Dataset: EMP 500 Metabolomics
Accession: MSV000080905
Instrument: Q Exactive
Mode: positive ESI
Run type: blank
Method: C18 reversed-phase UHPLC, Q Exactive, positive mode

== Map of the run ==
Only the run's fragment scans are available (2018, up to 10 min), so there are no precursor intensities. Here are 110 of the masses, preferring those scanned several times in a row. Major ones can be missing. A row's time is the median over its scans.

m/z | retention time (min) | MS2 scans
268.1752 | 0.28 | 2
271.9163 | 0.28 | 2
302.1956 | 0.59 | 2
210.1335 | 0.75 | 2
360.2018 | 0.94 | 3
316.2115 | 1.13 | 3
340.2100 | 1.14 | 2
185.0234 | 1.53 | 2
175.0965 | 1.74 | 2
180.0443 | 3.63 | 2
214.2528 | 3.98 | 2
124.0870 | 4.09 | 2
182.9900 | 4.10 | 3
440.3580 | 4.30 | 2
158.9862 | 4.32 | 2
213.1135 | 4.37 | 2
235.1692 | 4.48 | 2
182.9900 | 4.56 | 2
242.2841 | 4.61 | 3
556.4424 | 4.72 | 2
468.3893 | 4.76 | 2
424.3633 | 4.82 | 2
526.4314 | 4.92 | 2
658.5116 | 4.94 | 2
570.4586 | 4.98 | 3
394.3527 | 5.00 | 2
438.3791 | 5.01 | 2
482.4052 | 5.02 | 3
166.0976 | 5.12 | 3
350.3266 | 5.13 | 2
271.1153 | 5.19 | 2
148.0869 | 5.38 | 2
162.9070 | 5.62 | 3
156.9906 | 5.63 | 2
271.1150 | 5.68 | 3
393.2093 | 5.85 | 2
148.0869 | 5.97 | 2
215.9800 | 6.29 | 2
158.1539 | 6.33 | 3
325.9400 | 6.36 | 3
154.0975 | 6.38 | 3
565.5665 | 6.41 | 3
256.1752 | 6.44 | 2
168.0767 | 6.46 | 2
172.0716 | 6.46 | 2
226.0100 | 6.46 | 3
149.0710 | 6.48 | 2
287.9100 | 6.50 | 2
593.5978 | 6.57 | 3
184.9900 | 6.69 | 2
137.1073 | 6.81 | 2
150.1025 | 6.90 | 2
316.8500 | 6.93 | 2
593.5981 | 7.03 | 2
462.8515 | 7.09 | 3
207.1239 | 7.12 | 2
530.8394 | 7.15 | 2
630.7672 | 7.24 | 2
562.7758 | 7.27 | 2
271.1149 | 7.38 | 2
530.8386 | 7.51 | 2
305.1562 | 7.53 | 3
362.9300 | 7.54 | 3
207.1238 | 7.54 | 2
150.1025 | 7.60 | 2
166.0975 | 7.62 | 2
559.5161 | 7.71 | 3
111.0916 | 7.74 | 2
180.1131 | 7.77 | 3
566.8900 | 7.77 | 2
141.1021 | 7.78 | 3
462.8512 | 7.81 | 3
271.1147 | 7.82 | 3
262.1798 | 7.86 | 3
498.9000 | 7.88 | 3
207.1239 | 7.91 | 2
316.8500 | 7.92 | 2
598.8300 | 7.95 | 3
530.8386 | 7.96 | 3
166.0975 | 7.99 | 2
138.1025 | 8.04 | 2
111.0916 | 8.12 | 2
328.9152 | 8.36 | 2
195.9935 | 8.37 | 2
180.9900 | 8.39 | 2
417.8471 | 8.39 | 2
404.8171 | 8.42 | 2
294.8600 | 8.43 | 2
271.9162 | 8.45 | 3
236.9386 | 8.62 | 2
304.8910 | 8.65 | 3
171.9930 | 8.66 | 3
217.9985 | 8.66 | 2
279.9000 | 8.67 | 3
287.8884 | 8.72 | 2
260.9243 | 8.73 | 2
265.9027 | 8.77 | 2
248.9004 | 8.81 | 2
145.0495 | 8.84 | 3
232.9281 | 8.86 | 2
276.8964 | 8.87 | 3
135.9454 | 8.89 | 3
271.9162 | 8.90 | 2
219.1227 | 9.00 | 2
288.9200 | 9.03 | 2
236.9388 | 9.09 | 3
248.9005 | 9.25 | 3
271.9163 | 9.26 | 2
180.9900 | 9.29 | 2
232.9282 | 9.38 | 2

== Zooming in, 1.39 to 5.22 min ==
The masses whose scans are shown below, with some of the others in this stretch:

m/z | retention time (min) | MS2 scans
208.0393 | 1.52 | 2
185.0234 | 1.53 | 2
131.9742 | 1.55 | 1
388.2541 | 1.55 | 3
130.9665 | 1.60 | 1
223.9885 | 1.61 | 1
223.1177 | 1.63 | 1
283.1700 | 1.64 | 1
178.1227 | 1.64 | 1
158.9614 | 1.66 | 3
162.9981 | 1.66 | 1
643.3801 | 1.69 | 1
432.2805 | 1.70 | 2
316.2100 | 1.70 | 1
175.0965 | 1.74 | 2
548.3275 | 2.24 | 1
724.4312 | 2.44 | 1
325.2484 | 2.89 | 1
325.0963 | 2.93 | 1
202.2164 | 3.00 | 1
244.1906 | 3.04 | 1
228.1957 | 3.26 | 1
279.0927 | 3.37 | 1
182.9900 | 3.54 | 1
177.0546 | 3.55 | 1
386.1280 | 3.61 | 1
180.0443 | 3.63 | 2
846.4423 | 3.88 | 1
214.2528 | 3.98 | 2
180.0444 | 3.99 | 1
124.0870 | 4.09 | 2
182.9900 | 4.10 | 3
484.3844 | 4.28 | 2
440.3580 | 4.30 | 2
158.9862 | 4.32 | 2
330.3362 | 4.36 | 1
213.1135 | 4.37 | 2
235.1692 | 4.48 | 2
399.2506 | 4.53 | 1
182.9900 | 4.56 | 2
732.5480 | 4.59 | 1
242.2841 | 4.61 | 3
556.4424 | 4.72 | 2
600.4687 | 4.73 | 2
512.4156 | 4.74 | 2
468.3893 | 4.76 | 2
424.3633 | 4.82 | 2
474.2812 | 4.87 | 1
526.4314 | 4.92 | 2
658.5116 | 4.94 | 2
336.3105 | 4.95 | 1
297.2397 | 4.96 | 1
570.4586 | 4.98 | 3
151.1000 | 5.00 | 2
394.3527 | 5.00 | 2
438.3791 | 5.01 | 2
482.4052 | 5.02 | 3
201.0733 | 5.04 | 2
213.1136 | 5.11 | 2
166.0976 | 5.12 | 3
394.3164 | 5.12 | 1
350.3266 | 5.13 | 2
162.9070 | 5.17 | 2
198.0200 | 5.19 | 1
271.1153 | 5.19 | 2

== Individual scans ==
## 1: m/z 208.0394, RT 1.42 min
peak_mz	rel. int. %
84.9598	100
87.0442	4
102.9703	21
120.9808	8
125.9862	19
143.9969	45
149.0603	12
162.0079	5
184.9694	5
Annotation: Likely calcium adduct ion: CaC7H10N3O2+. Confidence 0.80.

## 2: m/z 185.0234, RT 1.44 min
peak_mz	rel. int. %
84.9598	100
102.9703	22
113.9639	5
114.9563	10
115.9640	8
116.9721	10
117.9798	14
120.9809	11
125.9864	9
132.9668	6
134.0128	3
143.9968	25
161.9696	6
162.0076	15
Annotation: Likely calcium adduct ion: CaC5H9N2O3+. Confidence 0.93.

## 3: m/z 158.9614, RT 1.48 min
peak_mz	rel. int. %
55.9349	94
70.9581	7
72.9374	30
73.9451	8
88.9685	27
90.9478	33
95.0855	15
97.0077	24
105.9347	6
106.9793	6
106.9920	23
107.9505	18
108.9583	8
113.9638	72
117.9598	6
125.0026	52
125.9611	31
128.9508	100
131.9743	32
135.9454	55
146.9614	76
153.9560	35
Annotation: Reads as salt cluster ion. Confidence 0.80.

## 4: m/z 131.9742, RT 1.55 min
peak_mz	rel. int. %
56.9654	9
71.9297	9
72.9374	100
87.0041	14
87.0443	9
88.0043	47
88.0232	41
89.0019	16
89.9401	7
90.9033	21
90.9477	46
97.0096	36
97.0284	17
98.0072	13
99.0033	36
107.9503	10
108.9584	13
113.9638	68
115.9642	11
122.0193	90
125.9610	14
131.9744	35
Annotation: Reads as inorganic or metal-containing ion. Confidence 0.80.

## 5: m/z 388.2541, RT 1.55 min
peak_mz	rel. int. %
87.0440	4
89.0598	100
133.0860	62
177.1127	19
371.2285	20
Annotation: Likely Octaethylene glycol, OCCOCCOCCOCCOCCOCCOCCOCCO (C16H34O9, [M+NH4]+). Confidence 0.90. Class: Organooxygen compounds.
Possible structures for C16H34O9 [M+NH4]+ (probability):
- Octaethylene glycol, OCCOCCOCCOCCOCCOCCOCCOCCO (90%)
- something else (10%)
Annotated peaks:
- 89.0598 = C4H9O2+
- 133.0860 = C6H13O3+
- 177.1127 = C8H17O4+
- 371.2285 = C16H35O9+ (loss of NH3)

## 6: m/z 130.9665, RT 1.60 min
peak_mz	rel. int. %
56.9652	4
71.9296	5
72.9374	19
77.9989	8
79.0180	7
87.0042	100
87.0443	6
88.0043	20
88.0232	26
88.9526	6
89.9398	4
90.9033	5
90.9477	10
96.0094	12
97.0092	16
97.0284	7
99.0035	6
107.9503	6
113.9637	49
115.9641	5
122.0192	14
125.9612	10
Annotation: Likely iron adduct ion: FeC2H5NO2+. Confidence 0.97.

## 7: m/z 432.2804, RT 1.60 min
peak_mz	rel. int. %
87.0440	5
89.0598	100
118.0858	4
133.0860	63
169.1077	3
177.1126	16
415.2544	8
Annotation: Likely Nonaethylene glycol, OCCOCCOCCOCCOCCOCCOCCOCCOCCO (C18H38O10, [M+NH4]+). Confidence 0.88. Class: Organooxygen compounds.
Possible structures for C18H38O10 [M+NH4]+ (probability):
- Nonaethylene glycol, OCCOCCOCCOCCOCCOCCOCCOCCOCCO (88%)
- something else (12%)
Annotated peaks:
- 87.0440 = C4H7O2+
- 89.0598 = C4H9O2+
- 133.0860 = C6H13O3+
- 177.1126 = C8H17O4+
- 415.2544 = C18H39O10+ (loss of NH3)

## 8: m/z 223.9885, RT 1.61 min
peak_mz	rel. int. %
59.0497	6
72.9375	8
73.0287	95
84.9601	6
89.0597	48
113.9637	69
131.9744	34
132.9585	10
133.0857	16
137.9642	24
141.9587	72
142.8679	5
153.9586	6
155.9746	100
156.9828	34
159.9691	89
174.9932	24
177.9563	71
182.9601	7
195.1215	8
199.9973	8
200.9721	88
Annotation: Reads as inorganic or metal-containing ion. Confidence 0.80.

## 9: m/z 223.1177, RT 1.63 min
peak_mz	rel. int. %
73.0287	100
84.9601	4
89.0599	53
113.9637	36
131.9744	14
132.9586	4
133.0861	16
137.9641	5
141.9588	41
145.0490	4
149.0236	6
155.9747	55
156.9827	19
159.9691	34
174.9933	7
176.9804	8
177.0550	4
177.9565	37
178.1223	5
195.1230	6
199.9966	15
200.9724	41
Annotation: Tentatively 2-[2-[2-(2-hydroxyethoxy)ethoxy]ethoxy]ethyl formate, O=COCCOCCOCCOCCO (C9H18O6, [M+H]+). Some main peaks are unassigned, so the spectrum may be mixed.

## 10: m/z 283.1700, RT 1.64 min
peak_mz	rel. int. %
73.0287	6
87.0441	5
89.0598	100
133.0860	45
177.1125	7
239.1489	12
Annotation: Fragments with one fitting formula: 89.0598 C4H9O2+, 73.0287 C3H5O2+. Possible markers: 89.0598 (polyethylene glycol unit).

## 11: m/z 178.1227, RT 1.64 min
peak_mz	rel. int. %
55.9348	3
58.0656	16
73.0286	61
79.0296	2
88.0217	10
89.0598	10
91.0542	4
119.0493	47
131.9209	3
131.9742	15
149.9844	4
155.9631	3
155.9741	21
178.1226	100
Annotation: Composition C11H16NO+; not identified further.

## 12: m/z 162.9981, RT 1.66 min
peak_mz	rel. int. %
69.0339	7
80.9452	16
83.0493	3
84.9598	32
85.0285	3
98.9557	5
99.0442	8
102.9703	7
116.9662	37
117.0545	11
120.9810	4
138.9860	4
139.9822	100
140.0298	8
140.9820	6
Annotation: Reads as inorganic or metal-containing ion. This scan alone may not settle the call. Confidence 0.78.

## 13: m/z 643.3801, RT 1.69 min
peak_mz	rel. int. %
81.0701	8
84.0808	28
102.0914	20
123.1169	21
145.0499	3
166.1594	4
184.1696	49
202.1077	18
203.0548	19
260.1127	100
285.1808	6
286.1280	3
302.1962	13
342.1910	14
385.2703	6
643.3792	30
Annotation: Fragments with one fitting formula: 123.1169 C9H15+, 84.0808 C5H10N+, 81.0701 C6H9+. Possible markers: 84.0808 (lysine or pipecolate immonium).

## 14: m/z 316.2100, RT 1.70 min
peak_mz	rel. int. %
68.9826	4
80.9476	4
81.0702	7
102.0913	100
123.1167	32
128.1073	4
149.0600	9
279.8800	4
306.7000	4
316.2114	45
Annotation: Ion C16H30NO5+, likely [M+H]+ of C16H29NO5; structure open. Confidence 0.88.
Possible structures for C16H29NO5 [M+H]+ (probability):
- COC(=O)CCC(=O)OCCN1C(C)(C)CC(O)CC1(C)C (11%)
- CC1(C)CC(OC(=O)CCCC(=O)O)CC(C)(C)N1CCO (in silico) (3%)
- COC(=O)CCC(=O)OC1CC(C)(C)N(CCO)C(C)(C)C1 (in silico) (3%)
- something else (83%)
Annotated peaks:
- 81.0702 = C6H9+
- 102.0913 = C5H12NO+
- 123.1167 = C9H15+
- 149.0600 = C9H9O2+
- 316.2114 = C16H30NO5+ precursor

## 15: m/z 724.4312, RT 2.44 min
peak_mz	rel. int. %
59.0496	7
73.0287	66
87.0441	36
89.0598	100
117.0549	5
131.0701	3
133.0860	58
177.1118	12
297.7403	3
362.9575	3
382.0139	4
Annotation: Ion C31H66NO17+, likely [M+NH4]+ of C31H62O17; structure open. Confidence 0.81.
Possible structures for C31H62O17 [M+NH4]+ (probability):
- O=C(O)CCOCCOCCOCCOCCOCCOCCOCCOCCOCCOCCOCCOCCOCCOCCO (15%)
- O=COCCOCCOCCOCCOCCOCCOCCOCCOCCOCCOCCOCCOCCOCCOCCO (in silico) (10%)
- COC(=O)COCCOCCOCCOCCOCCOCCOCCOCCOCCOCCOCCOCCOCCOCCO (8%)
- something else (67%)
Annotated peaks:
- 59.0496 = C3H7O+
- 73.0287 = C3H5O2+
- 87.0441 = C4H7O2+
- 89.0598 = C4H9O2+
- 117.0549 = C5H9O3+
- 133.0860 = C6H13O3+
- 177.1118 = C8H17O4+

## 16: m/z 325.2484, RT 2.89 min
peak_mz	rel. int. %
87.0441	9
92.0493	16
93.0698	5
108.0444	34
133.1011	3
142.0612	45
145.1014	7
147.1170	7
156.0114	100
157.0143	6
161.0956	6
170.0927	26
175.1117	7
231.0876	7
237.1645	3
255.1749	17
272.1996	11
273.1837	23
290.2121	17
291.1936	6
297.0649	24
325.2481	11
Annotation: Losses from the precursor: H2O + NH3 to 290.2121. Fragments with one fitting formula: 147.1170 C11H15+, 145.1014 C11H13+, 93.0698 C7H9+, 92.0493 C6H6N+, 87.0441 C4H7O2+.

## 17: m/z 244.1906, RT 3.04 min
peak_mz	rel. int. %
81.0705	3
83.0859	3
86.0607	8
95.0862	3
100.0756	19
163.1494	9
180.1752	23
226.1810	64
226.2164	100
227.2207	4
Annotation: Ion C13H26NO3+, likely [M+H]+ of C13H25NO3; structure open. Confidence 0.97.
Possible structures for C13H25NO3 [M+H]+ (probability):
- 13-amino-13-oxotridecanoic acid, NC(=O)CCCCCCCCCCCC(=O)O (in silico) (9%)
- N-Undecanoylglycine, CCCCCCCCCCC(=O)NCC(=O)O (5%)
- something else (86%)
Annotated peaks:
- 86.0607 = C4H8NO+
- 100.0756 = C5H10NO+
- 180.1752 = C12H22N+ (loss of CH2O2 + H2O)
- 226.1810 = C13H24NO2+ (loss of H2O)

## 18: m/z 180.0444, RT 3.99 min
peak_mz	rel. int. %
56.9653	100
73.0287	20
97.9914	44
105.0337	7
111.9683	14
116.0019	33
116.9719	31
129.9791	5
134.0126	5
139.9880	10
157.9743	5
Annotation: Likely calcium adduct ion: CaC6H10N3O+. Confidence 0.52.

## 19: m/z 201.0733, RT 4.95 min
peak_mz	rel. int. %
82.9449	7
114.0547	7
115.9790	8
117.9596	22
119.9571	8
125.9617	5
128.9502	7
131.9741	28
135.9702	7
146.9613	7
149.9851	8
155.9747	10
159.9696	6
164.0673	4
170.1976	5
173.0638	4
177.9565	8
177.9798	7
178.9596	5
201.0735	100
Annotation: Reads as inorganic or metal-containing ion. This scan alone may not settle the call. Confidence 0.78.

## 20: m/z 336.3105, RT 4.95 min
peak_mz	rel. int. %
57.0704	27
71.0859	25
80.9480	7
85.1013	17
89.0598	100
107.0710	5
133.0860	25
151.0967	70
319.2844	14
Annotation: Likely Triethylene Glycol Monododecyl Ether, CCCCCCCCCCCCOCCOCCOCCO or a close isomer (C18H38O4, [M+NH4]+). Confidence 0.70. Class: Organooxygen compounds.
Annotated peaks:
- 57.0704 = C4H9+
- 71.0859 = C5H11+
- 85.1013 = C6H13+
- 107.0710 = C4H11O3+
- 151.0967 = C6H15O4+
- 319.2844 = C18H39O4+ (loss of NH3)

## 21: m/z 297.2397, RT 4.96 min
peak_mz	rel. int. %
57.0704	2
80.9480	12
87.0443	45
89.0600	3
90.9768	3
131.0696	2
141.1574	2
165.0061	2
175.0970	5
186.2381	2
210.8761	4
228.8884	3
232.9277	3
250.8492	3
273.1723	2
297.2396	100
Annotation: Likely 2-(2-dodecoxyethoxy)ethanol, CCCCCCCCCCCCOCCOCCO or a close isomer (C16H34O3, [M+Na]+). Confidence 0.73. Class: Organooxygen compounds. This ion alone may not settle the call.
Annotated peaks:
- 87.0443 = C4H7O2+
- 297.2396 = C16H34NaO3+ precursor

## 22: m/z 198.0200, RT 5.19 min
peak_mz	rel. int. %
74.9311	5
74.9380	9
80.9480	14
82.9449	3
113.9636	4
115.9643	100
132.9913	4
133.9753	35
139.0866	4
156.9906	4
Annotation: Reads as inorganic or metal-containing ion. Confidence 0.80.

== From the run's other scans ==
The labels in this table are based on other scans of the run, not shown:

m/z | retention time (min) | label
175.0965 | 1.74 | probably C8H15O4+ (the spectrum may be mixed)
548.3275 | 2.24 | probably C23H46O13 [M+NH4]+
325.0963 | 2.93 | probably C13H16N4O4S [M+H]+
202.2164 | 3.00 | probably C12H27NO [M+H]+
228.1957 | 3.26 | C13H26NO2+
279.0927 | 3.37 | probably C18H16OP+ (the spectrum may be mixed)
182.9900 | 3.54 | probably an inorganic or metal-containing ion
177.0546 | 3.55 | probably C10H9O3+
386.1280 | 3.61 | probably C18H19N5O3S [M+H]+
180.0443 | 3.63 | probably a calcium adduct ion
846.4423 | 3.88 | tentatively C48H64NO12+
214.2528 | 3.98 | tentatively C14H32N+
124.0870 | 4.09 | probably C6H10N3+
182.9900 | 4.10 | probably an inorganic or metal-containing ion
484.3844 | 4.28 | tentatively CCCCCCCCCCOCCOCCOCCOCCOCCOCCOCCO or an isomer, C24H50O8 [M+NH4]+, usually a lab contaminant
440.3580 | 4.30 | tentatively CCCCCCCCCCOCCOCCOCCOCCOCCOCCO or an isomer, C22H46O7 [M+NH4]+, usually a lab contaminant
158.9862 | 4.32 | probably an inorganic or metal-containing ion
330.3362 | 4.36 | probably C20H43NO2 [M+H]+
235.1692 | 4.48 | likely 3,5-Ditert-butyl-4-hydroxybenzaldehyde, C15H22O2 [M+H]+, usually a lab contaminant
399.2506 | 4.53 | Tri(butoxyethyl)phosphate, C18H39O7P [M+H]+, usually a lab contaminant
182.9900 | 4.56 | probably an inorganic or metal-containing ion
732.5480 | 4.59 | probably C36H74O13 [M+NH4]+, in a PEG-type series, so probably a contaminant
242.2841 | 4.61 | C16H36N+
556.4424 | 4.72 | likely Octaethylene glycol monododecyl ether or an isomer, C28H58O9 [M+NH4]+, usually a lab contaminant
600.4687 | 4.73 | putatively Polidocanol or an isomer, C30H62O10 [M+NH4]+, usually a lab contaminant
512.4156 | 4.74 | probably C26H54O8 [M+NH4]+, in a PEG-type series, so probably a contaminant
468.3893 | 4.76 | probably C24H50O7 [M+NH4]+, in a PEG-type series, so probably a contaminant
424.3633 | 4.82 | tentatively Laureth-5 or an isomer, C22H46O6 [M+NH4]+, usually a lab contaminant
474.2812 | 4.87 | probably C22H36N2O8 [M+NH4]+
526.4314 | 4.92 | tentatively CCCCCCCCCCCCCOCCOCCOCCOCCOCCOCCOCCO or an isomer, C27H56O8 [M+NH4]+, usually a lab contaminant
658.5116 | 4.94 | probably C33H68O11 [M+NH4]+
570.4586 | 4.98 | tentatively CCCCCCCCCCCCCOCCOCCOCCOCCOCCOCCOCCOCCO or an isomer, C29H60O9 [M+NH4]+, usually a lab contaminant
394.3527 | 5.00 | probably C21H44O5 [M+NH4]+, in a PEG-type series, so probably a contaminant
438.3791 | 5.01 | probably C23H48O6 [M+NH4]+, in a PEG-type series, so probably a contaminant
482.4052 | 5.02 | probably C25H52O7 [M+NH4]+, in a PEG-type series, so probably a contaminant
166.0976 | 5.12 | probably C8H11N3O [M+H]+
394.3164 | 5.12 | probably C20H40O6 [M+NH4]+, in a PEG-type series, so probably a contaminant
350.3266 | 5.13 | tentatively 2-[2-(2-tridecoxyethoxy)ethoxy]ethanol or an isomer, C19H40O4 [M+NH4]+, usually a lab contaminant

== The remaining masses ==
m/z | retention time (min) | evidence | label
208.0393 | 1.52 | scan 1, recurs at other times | probably a calcium adduct ion (perhaps background, or a peak's tail)
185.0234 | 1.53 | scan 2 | probably a calcium adduct ion
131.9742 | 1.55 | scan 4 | probably an inorganic or metal-containing ion
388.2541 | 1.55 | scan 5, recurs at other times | likely Octaethylene glycol, C16H34O9 [M+NH4]+, usually a lab contaminant (perhaps background, or a peak's tail)
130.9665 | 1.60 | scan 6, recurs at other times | probably an iron adduct ion (perhaps background, or a peak's tail)
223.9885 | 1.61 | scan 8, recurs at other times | probably an inorganic or metal-containing ion (perhaps background, or a peak's tail)
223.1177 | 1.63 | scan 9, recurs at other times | tentatively 2-[2-[2-(2-hydroxyethoxy)ethoxy]ethoxy]ethyl formate, C9H18O6 [M+H]+ (the spectrum may be mixed), usually a lab contaminant (perhaps background, or a peak's tail)
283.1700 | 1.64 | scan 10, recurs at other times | unknown (perhaps background, or a peak's tail)
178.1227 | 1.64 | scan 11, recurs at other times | probably C11H16NO+ (perhaps background, or a peak's tail)
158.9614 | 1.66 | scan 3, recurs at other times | probably a salt cluster ion (perhaps background, or a peak's tail)
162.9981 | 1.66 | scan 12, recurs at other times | probably an inorganic or metal-containing ion (perhaps background, or a peak's tail)
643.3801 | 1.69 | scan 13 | unknown
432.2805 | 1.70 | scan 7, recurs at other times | likely Nonaethylene glycol, C18H38O10 [M+NH4]+, usually a lab contaminant (perhaps background, or a peak's tail)
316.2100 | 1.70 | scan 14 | probably C16H29NO5 [M+H]+
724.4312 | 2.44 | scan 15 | probably C31H62O17 [M+NH4]+
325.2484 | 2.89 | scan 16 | unknown
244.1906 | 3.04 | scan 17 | probably C13H25NO3 [M+H]+
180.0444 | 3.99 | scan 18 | probably a calcium adduct ion
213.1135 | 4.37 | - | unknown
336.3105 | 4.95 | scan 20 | likely Triethylene Glycol Monododecyl Ether or an isomer, C18H38O4 [M+NH4]+, usually a lab contaminant
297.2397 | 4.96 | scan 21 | likely 2-(2-dodecoxyethoxy)ethanol or an isomer, C16H34O3 [M+Na]+, usually a lab contaminant
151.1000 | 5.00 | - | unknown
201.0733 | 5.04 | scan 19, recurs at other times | probably an inorganic or metal-containing ion (perhaps background, or a peak's tail)
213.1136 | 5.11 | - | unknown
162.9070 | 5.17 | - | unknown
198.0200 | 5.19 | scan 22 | probably an inorganic or metal-containing ion
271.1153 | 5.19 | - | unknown